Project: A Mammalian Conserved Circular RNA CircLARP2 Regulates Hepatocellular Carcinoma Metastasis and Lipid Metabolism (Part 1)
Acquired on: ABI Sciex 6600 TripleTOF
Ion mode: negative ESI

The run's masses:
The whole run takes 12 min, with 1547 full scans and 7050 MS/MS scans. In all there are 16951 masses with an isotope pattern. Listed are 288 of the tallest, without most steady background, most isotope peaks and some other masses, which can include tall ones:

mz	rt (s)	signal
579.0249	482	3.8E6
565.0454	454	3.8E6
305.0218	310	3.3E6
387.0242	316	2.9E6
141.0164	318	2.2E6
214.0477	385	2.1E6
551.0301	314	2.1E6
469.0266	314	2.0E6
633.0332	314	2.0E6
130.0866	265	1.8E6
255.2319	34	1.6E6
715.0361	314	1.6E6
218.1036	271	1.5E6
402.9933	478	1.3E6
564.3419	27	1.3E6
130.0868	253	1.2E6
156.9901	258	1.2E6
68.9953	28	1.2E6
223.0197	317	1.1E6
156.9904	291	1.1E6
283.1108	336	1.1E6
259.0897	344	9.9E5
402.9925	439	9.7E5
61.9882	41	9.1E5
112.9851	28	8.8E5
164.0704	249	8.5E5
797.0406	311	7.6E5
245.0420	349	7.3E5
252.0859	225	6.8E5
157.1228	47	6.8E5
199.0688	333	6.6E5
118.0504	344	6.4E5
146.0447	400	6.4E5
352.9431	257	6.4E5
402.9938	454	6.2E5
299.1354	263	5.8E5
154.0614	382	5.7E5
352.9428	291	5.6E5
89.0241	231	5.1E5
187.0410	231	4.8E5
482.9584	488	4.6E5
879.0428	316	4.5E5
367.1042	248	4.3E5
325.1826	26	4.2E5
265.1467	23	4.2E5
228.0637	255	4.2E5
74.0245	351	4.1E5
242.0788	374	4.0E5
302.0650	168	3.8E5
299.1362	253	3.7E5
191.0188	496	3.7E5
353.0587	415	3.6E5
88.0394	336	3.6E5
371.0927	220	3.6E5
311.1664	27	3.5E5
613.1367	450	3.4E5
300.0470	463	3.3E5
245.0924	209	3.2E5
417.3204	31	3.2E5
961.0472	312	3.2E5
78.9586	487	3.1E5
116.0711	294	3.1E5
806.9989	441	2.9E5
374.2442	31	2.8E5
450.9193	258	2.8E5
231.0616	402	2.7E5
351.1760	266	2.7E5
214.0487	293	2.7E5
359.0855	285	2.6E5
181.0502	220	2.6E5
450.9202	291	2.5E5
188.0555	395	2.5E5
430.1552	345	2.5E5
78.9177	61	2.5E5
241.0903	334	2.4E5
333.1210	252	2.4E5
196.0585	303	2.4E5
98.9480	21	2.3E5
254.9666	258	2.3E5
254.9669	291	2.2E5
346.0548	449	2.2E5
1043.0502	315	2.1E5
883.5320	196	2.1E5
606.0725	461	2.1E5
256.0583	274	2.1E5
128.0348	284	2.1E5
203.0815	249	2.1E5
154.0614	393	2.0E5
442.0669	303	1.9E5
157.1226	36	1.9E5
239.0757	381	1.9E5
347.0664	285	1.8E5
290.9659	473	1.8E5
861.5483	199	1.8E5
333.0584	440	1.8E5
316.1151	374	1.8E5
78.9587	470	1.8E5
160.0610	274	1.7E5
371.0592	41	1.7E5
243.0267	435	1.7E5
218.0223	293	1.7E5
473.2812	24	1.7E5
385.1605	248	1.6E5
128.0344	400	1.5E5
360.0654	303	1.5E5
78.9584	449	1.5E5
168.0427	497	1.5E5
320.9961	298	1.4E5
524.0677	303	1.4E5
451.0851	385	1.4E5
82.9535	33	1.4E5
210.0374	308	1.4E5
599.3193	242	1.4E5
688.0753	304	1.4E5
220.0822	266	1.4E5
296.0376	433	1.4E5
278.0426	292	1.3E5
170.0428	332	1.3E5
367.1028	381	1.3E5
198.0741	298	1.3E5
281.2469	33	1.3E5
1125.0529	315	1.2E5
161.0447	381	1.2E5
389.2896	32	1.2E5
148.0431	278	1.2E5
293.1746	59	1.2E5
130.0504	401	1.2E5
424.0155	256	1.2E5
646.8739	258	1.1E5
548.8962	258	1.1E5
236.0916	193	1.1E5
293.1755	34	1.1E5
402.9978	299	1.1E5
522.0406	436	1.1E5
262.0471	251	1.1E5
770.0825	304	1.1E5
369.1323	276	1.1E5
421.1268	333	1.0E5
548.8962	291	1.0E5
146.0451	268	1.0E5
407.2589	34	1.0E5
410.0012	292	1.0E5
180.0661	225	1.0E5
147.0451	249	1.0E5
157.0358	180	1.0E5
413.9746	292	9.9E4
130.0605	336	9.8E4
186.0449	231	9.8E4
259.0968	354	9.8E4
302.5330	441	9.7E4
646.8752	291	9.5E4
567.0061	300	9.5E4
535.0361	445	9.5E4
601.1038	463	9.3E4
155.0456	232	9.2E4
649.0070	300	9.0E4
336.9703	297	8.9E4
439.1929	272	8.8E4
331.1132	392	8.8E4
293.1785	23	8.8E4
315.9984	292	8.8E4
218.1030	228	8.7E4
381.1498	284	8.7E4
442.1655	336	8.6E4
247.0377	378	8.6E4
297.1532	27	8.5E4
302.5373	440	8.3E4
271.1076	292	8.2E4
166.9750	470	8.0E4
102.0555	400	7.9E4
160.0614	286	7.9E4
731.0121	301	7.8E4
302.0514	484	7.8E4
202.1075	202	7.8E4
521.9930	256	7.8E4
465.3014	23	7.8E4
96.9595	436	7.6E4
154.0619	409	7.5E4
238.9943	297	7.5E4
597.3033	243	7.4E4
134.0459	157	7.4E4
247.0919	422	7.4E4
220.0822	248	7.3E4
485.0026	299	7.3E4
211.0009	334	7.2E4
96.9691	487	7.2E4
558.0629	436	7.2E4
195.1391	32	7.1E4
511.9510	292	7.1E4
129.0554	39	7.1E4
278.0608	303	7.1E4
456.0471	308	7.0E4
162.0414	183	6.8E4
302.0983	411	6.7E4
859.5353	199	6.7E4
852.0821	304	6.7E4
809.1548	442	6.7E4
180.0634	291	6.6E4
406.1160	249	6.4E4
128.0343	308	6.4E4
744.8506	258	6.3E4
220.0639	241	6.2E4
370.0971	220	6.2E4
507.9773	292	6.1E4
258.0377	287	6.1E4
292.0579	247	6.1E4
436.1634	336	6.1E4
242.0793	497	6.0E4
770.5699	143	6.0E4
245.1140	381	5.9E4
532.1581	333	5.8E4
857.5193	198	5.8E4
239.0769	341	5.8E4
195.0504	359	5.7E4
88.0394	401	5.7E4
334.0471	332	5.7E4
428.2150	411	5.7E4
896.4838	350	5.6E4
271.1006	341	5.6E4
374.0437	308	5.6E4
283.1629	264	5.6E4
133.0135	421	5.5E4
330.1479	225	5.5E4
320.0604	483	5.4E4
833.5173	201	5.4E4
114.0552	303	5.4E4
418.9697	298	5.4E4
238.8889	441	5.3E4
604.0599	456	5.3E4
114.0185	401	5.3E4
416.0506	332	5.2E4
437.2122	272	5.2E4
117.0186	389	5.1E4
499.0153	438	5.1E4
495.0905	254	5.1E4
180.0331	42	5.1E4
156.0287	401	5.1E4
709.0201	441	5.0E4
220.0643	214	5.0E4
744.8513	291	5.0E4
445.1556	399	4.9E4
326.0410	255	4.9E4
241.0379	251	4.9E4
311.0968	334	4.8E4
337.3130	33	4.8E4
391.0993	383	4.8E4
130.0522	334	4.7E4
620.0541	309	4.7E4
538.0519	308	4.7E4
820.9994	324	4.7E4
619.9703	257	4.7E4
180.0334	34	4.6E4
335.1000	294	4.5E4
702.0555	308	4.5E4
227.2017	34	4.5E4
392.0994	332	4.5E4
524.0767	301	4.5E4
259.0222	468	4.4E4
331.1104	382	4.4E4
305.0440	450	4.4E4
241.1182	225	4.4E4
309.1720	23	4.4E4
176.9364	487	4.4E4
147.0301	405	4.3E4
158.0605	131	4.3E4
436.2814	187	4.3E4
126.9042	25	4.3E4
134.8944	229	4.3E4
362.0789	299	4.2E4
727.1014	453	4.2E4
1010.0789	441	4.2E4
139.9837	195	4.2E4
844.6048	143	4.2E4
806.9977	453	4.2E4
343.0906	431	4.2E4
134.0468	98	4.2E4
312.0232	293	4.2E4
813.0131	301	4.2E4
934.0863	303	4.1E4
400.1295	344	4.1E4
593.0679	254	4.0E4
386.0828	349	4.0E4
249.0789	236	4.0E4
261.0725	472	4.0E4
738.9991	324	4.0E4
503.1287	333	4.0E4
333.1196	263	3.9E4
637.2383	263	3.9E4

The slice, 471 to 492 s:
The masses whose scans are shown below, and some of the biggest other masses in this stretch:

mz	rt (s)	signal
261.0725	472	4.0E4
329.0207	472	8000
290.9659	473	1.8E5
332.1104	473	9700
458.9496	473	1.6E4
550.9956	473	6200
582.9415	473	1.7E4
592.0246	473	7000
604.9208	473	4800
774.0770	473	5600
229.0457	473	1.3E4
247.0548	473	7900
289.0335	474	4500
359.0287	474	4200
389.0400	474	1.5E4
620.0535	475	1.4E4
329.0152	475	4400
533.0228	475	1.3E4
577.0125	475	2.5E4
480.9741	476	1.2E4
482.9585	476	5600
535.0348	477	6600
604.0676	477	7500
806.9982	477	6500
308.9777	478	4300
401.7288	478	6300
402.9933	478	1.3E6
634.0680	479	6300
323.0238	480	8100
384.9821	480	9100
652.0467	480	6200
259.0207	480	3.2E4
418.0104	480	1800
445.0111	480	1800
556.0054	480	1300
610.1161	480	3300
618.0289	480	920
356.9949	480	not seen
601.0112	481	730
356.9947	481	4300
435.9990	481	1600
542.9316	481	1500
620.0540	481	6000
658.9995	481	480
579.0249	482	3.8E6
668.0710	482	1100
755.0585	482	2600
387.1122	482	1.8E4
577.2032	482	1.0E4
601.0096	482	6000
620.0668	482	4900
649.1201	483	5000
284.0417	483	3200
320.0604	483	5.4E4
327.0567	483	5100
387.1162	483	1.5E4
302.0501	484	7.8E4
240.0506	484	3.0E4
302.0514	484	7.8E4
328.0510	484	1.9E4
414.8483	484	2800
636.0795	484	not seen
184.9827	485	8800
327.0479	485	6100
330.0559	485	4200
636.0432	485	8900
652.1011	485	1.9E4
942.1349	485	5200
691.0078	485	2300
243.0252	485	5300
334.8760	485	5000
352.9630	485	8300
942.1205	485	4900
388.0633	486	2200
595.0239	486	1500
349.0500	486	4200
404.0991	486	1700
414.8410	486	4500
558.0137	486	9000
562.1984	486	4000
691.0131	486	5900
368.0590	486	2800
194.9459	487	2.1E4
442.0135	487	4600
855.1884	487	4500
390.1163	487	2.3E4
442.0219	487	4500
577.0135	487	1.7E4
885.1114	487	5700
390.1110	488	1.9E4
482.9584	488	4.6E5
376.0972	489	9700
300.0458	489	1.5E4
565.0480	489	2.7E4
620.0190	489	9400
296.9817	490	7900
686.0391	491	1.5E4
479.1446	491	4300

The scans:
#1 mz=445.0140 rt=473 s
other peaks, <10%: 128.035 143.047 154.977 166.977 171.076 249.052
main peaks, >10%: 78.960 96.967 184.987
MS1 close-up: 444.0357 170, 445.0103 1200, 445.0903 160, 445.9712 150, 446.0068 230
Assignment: Reads as inorganic or metal-containing ion.

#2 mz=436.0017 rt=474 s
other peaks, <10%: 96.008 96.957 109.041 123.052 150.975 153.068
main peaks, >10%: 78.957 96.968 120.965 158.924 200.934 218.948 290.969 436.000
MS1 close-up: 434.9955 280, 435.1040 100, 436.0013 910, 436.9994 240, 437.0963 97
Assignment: Reads as inorganic or metal-containing ion.

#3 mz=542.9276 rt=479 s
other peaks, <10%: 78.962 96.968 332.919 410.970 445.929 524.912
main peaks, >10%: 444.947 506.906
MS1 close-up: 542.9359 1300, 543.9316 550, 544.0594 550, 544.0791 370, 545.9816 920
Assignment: Reads as inorganic or metal-containing ion.

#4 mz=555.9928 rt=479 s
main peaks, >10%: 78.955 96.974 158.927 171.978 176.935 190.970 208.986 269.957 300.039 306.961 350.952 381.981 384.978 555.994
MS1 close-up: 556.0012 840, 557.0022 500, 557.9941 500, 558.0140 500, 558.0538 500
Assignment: Reads as inorganic or metal-containing ion.

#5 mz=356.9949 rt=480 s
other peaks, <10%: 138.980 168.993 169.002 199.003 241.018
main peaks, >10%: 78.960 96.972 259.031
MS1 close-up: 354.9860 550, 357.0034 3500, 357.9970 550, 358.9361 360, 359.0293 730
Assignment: Ranked ion formulas (unconfirmed): C13H10ClN2O6S-, score 0.23. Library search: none.

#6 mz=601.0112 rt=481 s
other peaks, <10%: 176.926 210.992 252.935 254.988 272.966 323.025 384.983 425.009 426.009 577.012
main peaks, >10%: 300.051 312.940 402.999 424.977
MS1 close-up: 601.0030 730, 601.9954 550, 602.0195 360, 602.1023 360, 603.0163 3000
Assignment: [M+Na-2H]- of C15H22N2O18P2; a weak lead is Uridine 5'-diphosphoglucuronic acid, O=C(O)C1OC(OP(=O)(O)OP(=O)(O)OCC2OC(n3ccc(=O)[nH]c3=O)C(O)C2O)C(O)C(O)C1O or something close to it. Another ion of the same compound would help confirm this.
Annotated peaks:
424.977 C9H12N2NaO12P2- loss of C6H8O6
252.935 C3H3NaO10P-

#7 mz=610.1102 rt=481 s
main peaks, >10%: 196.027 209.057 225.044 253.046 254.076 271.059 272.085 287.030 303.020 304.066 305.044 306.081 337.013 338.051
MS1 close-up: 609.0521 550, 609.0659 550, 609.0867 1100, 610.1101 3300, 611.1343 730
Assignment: Ranked ion formulas (unconfirmed): C29H25NO12P-, score 0.09. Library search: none.

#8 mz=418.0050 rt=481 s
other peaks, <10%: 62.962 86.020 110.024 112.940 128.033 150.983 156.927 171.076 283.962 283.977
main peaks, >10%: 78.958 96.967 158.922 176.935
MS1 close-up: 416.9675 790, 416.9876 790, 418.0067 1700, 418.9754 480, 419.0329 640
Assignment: Best ion formula, uncertain: C9H14N3O12P2-. Some main peaks are unassigned, so the spectrum may be mixed.

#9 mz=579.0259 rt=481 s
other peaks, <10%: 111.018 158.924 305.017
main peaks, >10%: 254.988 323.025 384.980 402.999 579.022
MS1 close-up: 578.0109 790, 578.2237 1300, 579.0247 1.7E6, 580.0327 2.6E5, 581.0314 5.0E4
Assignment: Neutral formula C15H22N2O18P2 ([M-H]-); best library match Uridine 5'-diphosphoglucuronic acid, SMILES O=C(O)C1OC(OP(=O)(O)OP(=O)(O)OCC2OC(n3ccc(=O)[nH]c3=O)C(O)C2O)C(O)C(O)C1O. Stereochemistry is not determined. Belongs to Pyrimidine nucleotides.

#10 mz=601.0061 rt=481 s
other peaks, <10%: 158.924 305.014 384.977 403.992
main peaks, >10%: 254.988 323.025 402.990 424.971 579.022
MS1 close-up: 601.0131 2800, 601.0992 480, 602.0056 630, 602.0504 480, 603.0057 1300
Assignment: Comes out with scan 9, and together they fit one molecule, C15H22N2O18P2, as [M-H]- there and [M+Na-2H]- here. [M+Na-2H]- of C15H22N2O18P2; a weak lead is Uridine 5'-diphosphoglucuronic acid, O=C(O)C1OC(OP(=O)(O)OP(=O)(O)OCC2OC(n3ccc(=O)[nH]c3=O)C(O)C2O)C(O)C(O)C1O or something close to it. Another ion of the same compound would help confirm this.

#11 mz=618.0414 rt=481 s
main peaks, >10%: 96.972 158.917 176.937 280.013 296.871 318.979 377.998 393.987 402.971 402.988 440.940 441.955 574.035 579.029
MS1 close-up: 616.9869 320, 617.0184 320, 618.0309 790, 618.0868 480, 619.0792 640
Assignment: Reads as inorganic or metal-containing ion.

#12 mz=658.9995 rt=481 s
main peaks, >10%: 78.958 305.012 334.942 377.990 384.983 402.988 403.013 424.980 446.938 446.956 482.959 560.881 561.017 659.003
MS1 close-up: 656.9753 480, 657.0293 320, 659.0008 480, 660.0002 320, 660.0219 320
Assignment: Reads as inorganic or metal-containing ion.

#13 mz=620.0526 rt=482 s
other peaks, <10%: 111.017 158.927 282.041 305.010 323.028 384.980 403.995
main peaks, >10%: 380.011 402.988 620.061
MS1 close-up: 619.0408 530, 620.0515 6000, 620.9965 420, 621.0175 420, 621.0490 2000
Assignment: Composition C17H24N3O18P2-; not identified further.

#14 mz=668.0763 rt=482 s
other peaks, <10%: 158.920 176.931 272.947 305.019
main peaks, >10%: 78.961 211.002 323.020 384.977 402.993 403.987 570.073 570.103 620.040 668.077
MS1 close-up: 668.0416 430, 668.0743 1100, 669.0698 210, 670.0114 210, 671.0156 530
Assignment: Best ion formula, uncertain: C19H24N7O16P2-.
Structure candidates for C19H25N7O16P2 [M-H]-, most likely first:
Nc1nc2c(ncn2C2OC(CO)C(OP(=O)(O)OCC3OC(n4ccc(=O)[nH]c4=O)C(O)C3OP(=O)(O)O)C2O)c(=O)[nH]1, p=0.34
Nc1nc2c(ncn2C2OC(COP(=O)(O)OP(=O)(O)OCC3OC(n4ccc(=O)[nH]c4=O)C(O)C3O)C(O)C2O)c(=O)[nH]1, p=0.05
Nc1nc2c(ncn2C2OC(COP(=O)(O)O)C(OP(=O)(O)OCC3OC(n4ccc(=O)[nH]c4=O)C(O)C3O)C2O)c(=O)[nH]1, p=0.04
none of these, p=0.57

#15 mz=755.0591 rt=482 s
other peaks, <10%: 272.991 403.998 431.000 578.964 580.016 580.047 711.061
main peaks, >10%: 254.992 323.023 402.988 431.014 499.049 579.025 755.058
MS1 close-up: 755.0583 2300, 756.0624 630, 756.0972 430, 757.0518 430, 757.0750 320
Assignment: Likely formula C21H30N2O24P2 ([M-H]-, ion C21H29N2O24P2-). Likely class: Pyrimidine nucleotides. A better scan would help confirm this.
Annotated peaks:
755.058 precursor
579.025 C15H21N2O18P2- loss of C6H8O6

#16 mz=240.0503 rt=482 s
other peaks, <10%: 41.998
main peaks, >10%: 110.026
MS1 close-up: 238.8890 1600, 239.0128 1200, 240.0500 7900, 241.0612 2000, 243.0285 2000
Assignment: Best ion formula, uncertain: C10H10NO6-. A better scan would help confirm this.
Annotated peaks:
110.026 C5H4NO2- loss of C5H6O4

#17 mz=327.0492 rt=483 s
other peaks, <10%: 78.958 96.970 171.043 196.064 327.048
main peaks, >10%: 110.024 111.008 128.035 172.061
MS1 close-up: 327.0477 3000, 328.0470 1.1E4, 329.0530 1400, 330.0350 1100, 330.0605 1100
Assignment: Fragments with one fitting formula: 128.035 C5H6NO3-. Ranked ion formulas (unconfirmed): C11H12N4O6P-, score 0.46. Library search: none.

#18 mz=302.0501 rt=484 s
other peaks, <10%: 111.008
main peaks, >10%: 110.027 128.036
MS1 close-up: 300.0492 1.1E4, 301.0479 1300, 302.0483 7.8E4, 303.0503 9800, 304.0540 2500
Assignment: Likely formula C11H13NO9 ([M-H]-, ion C11H12NO9-). Some main peaks are unassigned, so the spectrum may be mixed.

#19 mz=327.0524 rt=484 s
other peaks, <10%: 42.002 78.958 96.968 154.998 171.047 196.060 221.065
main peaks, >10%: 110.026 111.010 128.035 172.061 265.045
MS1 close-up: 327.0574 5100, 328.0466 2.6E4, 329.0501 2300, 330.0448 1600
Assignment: Fragments with one fitting formula: 111.010 C5H3O3-, 110.026 C5H4NO2-. Formula: undetermined. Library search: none.

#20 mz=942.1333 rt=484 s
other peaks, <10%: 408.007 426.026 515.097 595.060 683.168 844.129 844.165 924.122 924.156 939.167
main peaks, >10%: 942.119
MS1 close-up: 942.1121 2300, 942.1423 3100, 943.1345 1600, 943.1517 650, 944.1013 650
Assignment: Likely formula C27H44N7O22P3S ([M-H]-, ion C27H43N7O22P3S-). A better scan would help confirm this.
Structure candidates for C27H44N7O22P3S [M-H]-, most likely first:
CC(C)(COP(=O)(O)OP(=O)(O)OCC1OC(n2cnc3c(N)ncnc32)C(O)C1OP(=O)(O)O)C(O)C(=O)NCCC(=O)NCCSC(=O)C1OC(O)C(O)C(O)C1O, p=0.09
CC(C)(COP(=O)(O)OP(=O)(O)OCC1OC(n2cnc3c(N)ncnc32)C(O)C1OP(=O)(O)O)C(O)C(=O)NCCC(=O)NCCSC(=O)C(CCC(=O)O)C(O)(O)O, p=0.06
none of these, p=0.85
Annotated peaks:
924.122 C27H41N7O21P3S- loss of H2O
844.165 C27H40N7O18P2S- loss of H3PO4

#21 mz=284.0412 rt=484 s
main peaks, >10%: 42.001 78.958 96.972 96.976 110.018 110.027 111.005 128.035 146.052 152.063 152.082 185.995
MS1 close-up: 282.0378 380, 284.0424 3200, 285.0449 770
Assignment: Composition C11H10NO8-; not identified further. Another ion of the same compound would help confirm this. Some main peaks are unassigned, so the spectrum may be mixed.

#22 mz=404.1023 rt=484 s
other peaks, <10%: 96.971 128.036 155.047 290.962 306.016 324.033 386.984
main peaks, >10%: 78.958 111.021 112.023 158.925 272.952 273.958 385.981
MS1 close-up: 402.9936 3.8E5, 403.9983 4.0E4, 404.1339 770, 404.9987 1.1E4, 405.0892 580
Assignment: Best ion formula, uncertain: C16H24NO7P2-. Some main peaks are unassigned, so the spectrum may be mixed. The spectrum may be mixed.

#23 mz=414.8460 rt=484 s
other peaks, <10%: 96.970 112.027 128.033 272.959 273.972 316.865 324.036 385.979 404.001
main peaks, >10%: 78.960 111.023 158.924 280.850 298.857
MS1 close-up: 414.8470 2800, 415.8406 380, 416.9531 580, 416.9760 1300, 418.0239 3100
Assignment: Reads as inorganic or metal-containing ion.

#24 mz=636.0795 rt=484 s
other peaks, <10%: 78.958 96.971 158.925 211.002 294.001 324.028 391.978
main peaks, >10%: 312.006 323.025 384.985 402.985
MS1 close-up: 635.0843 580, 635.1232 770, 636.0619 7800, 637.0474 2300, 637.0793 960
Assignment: Best ion formula, uncertain: C18H28N3O18P2-. Likely class: Pyrimidine nucleotides.
Structure candidates, most likely first:
NC1C(OP(=O)(O)OP(=O)(O)OCC2OC(n3ccc(=O)[nH]c3=O)C(O)C2O)OC(CO)C(O)C1OC(=O)CCO as [M-H]-, p=0.21
CC(OC1C(N)C(OP(=O)(O)OP(=O)(O)OCC2OC(n3ccc(=O)[nH]c3=O)C(O)C2O)OC(CO)C1O)C(=O)O as [M-H]-, p=0.07
CC(=O)NC1C(OP(=O)(O)OP(=O)(O)OCC2OC(n3ccc(=O)[nH]c3=O)C(O)C2O)OC(C)C(O)C1O as [M+HCOO]-, p=0.04
CC(=O)NC1C(O)C(O)C(CO)OC1C(O)OP(=O)(O)OP(=O)(O)OCC1OC(n2ccc(=O)[nH]c2=O)C(O)C1O as [M-H]-, p=0.04
none of these, p=0.64
Annotated peaks:
96.971 H2O4P-
78.958 O3P-

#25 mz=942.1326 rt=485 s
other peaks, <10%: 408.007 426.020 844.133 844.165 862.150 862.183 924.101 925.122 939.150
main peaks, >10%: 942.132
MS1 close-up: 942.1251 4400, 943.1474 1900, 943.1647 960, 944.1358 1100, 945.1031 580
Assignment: Likely formula C27H44N7O22P3S ([M-H]-, ion C27H43N7O22P3S-). A better scan would help confirm this.
Structure candidates for C27H44N7O22P3S [M-H]-, most likely first:
CC(C)(COP(=O)(O)OP(=O)(O)OCC1OC(n2cnc3c(N)ncnc32)C(O)C1OP(=O)(O)O)C(O)C(=O)NCCC(=O)NCCSC(=O)C1OC(O)C(O)C(O)C1O, p=0.09
CC(C)(COP(=O)(O)OP(=O)(O)OCC1OC(n2cnc3c(N)ncnc32)C(O)C1OP(=O)(O)O)C(O)C(=O)NCCC(=O)NCCSC(=O)C(CCC(=O)O)C(O)(O)O, p=0.06
none of these, p=0.85
Annotated peaks:
942.132 precursor
862.183 C27H43N7O19P3- loss of SO3
844.165 C27H40N7O18P2S- loss of H3PO4

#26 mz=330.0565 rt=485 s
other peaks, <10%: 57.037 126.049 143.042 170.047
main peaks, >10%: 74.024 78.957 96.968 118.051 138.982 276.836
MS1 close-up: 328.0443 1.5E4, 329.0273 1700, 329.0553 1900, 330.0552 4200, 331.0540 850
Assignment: Reads as inorganic or metal-containing ion.

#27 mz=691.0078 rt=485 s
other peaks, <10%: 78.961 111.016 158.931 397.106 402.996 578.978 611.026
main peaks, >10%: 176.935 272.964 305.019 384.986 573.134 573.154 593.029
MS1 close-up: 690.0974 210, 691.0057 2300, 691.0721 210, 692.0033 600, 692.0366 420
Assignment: Best ion formula, uncertain: C17H20F3N2O20P2-. Another ion of the same compound would help confirm this.

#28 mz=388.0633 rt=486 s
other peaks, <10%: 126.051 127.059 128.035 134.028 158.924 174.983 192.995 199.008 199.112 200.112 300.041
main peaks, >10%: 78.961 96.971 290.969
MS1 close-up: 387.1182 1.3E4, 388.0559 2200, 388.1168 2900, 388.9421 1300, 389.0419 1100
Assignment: Likely formula C11H20NO12P ([M-H]-, ion C11H19NO12P-).
Structure candidates for C11H20NO12P [M-H]-, most likely first:
5-N-Acetyl-9-O-phospho-neuraminic acid, CC(=O)NC1C(O)CC(O)(C(=O)O)OC1C(O)C(O)COP(=O)(O)O, p=0.41
CC(=O)NC1C(O)CC(OP(=O)(O)O)(C(=O)O)OC1C(O)C(O)CO, p=0.09
CC(=O)NC(C(O)CC(=O)C(=O)O)C(O)C(O)C(O)COP(=O)(O)O, p=0.04
CC(=O)C1C(O)C(N)C(C(O)C(O)COP(=O)(O)O)OC1(O)C(=O)O, p=0.03
none of these, p=0.43
Annotated peaks:
128.035 C5H6NO3-
96.971 H2O4P-

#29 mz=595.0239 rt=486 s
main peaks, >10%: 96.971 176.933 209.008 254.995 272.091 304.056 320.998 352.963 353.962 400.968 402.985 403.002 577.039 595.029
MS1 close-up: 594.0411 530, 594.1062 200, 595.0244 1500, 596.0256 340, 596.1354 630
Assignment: Reads as inorganic or metal-containing ion.

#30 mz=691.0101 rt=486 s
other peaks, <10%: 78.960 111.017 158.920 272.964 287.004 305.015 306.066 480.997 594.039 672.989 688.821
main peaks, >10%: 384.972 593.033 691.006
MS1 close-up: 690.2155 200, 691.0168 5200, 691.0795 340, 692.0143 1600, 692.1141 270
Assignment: Best ion formula, uncertain: C17H20F3N2O20P2-. Another ion of the same compound would help confirm this.

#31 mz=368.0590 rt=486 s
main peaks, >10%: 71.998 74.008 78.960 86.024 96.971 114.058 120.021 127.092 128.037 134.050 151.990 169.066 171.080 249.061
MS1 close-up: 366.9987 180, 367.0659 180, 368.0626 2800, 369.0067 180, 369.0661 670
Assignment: [M-H]- of C11H19N3O7S2; best candidate, uncertain: NC(CCC(=O)NC(CSSCC(N)C(=O)O)C(=O)O)C(=O)O. Likely class: Carboxylic acids and derivatives.
Structure candidates for C11H19N3O7S2 [M-H]-, most likely first:
NC(CCC(=O)NC(CSSCC(N)C(=O)O)C(=O)O)C(=O)O, p=0.61
gamma-glutamylcystine, NC(CCC(=O)C(SSCC(N)C(=O)O)C(N)C(=O)O)C(=O)O, p=0.05
none of these, p=0.34
Annotated peaks:
249.061 C10H17O3S2- loss of CHN3O4
169.066 C4H13N2O3S- loss of C7H5NO4S
128.037 C5H6NO3-
86.024 C3H4NO2-
74.008 C2H4NS-

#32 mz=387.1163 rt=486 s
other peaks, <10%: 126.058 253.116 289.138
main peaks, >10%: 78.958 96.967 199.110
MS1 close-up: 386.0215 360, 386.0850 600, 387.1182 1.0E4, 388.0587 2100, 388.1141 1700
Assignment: Likely formula C12H25N2O10P ([M-H]-, ion C12H24N2O10P-). Some main peaks are unassigned, so the spectrum may be mixed.

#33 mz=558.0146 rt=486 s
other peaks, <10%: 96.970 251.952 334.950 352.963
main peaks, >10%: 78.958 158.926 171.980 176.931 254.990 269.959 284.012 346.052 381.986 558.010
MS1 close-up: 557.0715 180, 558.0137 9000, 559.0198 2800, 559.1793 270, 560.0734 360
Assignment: Reads as inorganic or metal-containing ion.

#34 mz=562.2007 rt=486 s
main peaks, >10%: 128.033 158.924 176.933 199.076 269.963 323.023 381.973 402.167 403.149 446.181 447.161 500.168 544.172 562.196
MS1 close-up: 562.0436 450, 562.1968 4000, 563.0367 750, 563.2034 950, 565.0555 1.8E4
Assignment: Formula: undetermined. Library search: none.

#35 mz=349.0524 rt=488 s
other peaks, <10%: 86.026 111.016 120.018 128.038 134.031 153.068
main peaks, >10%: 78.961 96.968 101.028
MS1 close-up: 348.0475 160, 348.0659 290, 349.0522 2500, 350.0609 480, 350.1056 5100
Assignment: Ranked ion formulas (unconfirmed): C10H14N4O8P-, score 0.09. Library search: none.

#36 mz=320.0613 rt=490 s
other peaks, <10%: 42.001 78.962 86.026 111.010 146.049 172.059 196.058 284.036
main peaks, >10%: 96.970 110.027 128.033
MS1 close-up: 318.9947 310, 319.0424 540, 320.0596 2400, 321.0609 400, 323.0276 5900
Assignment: Best ion formula, uncertain: C11H14NO10-. Another ion of the same compound would help confirm this. Some main peaks are unassigned, so the spectrum may be mixed.

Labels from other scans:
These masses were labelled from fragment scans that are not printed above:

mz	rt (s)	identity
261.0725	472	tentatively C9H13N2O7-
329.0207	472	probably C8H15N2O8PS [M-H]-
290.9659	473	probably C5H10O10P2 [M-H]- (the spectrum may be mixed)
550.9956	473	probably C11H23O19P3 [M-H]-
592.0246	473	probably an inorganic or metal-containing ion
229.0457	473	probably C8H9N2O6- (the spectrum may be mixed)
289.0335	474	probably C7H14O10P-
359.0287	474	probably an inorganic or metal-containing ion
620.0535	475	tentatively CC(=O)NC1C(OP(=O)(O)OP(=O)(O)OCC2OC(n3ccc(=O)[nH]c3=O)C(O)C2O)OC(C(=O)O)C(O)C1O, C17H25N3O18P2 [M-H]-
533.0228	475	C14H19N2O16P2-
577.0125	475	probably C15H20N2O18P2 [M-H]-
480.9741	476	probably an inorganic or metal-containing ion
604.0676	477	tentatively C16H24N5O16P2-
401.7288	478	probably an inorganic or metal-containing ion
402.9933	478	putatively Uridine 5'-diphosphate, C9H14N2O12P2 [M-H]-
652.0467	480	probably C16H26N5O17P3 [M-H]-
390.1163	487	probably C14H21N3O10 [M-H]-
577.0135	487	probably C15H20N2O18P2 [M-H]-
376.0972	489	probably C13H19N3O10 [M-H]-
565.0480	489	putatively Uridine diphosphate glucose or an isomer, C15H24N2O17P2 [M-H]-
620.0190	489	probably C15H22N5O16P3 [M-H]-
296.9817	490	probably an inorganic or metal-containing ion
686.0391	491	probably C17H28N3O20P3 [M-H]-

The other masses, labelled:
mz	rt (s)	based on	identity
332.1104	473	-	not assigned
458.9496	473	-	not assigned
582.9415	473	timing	probably [2M-H]- of the molecule that gives 290.9659 (C5H10O10P2)
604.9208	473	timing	probably [2M+Na-2H]- of the molecule that gives 290.9659 (C5H10O10P2)
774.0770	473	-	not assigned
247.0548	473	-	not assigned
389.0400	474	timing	probably [M+CH3COO]- of the molecule that gives 329.0207 (C8H15N2O8PS)
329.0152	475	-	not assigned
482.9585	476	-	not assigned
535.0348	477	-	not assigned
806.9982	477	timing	probably [2M-H]- of the molecule that gives 402.9933 (putatively Uridine 5'-diphosphate)
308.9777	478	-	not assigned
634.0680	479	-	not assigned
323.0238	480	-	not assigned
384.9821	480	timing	probably [M-H-H2O]- of the molecule that gives 402.9933 (putatively Uridine 5'-diphosphate)
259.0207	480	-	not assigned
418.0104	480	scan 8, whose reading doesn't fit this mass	not assigned
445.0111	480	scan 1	probably an inorganic or metal-containing ion
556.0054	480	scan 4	probably an inorganic or metal-containing ion
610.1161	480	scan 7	not assigned
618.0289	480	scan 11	probably an inorganic or metal-containing ion
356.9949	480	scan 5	not assigned
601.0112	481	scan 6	tentatively Uridine 5'-diphosphoglucuronic acid or an isomer, C15H22N2O18P2 [M+Na-2H]-
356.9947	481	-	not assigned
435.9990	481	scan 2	probably an inorganic or metal-containing ion
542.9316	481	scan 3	probably an inorganic or metal-containing ion
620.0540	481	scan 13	probably C17H24N3O18P2-
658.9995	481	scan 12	probably an inorganic or metal-containing ion
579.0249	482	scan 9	putatively Uridine 5'-diphosphoglucuronic acid or an isomer, C15H22N2O18P2 [M-H]-
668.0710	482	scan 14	tentatively C19H24N7O16P2-
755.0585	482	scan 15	probably C21H30N2O24P2 [M-H]-
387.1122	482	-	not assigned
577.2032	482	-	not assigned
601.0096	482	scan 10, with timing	probably [M+Na-2H]- of the molecule that gives 579.0249 (putatively Uridine 5'-diphosphoglucuronic acid or an isomer)
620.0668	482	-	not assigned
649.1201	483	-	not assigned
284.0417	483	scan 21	probably C11H10NO8- (the spectrum may be mixed)
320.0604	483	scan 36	tentatively C11H14NO10- (the spectrum may be mixed)
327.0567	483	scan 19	not assigned
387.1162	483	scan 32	probably C12H25N2O10P [M-H]- (the spectrum may be mixed)
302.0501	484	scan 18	probably C11H13NO9 [M-H]- (the spectrum may be mixed)
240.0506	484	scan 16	tentatively C10H10NO6-
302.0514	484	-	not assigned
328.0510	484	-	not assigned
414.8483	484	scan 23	probably an inorganic or metal-containing ion
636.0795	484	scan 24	tentatively C18H28N3O18P2- (not in the survey scan, so doubtful)
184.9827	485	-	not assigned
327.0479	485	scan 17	not assigned
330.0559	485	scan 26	probably an inorganic or metal-containing ion
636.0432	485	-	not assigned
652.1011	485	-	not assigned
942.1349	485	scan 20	probably C27H44N7O22P3S [M-H]-
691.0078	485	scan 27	tentatively C17H20F3N2O20P2-
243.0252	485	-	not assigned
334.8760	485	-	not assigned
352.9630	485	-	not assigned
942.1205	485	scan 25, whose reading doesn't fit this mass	not assigned
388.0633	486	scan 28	probably C11H20NO12P [M-H]-
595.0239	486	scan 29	probably an inorganic or metal-containing ion
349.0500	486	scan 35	not assigned
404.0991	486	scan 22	tentatively C16H24NO7P2- (the spectrum may be mixed)
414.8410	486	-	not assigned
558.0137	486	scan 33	probably an inorganic or metal-containing ion
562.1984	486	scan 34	not assigned
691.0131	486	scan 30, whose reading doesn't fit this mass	not assigned
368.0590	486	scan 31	tentatively NC(CCC(=O)NC(CSSCC(N)C(=O)O)C(=O)O)C(=O)O, C11H19N3O7S2 [M-H]-
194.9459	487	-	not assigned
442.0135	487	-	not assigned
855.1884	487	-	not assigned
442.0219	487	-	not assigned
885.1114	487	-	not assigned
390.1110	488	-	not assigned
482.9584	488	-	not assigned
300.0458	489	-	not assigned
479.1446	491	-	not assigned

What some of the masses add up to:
- At 472 s, 2 masses probably come from one molecule, C8H15N2O8PS: 329.0207 [M-H]- and 389.0400 [M+CH3COO]-.
- At 473 s, 3 masses probably come from one molecule, C5H10O10P2: 290.9659 [M-H]-, 582.9415 [2M-H]- and 604.9208 [2M+Na-2H]-.
- At 478 s, 3 masses probably come from one molecule, putatively Uridine 5'-diphosphate (C9H14N2O12P2): 402.9933 [M-H]-, 384.9821 [M-H-H2O]- and 806.9982 [2M-H]-.
- At 482 s, 2 masses probably come from one molecule, putatively Uridine 5'-diphosphoglucuronic acid or an isomer (C15H22N2O18P2): 579.0249 [M-H]- and 601.0096 [M+Na-2H]-.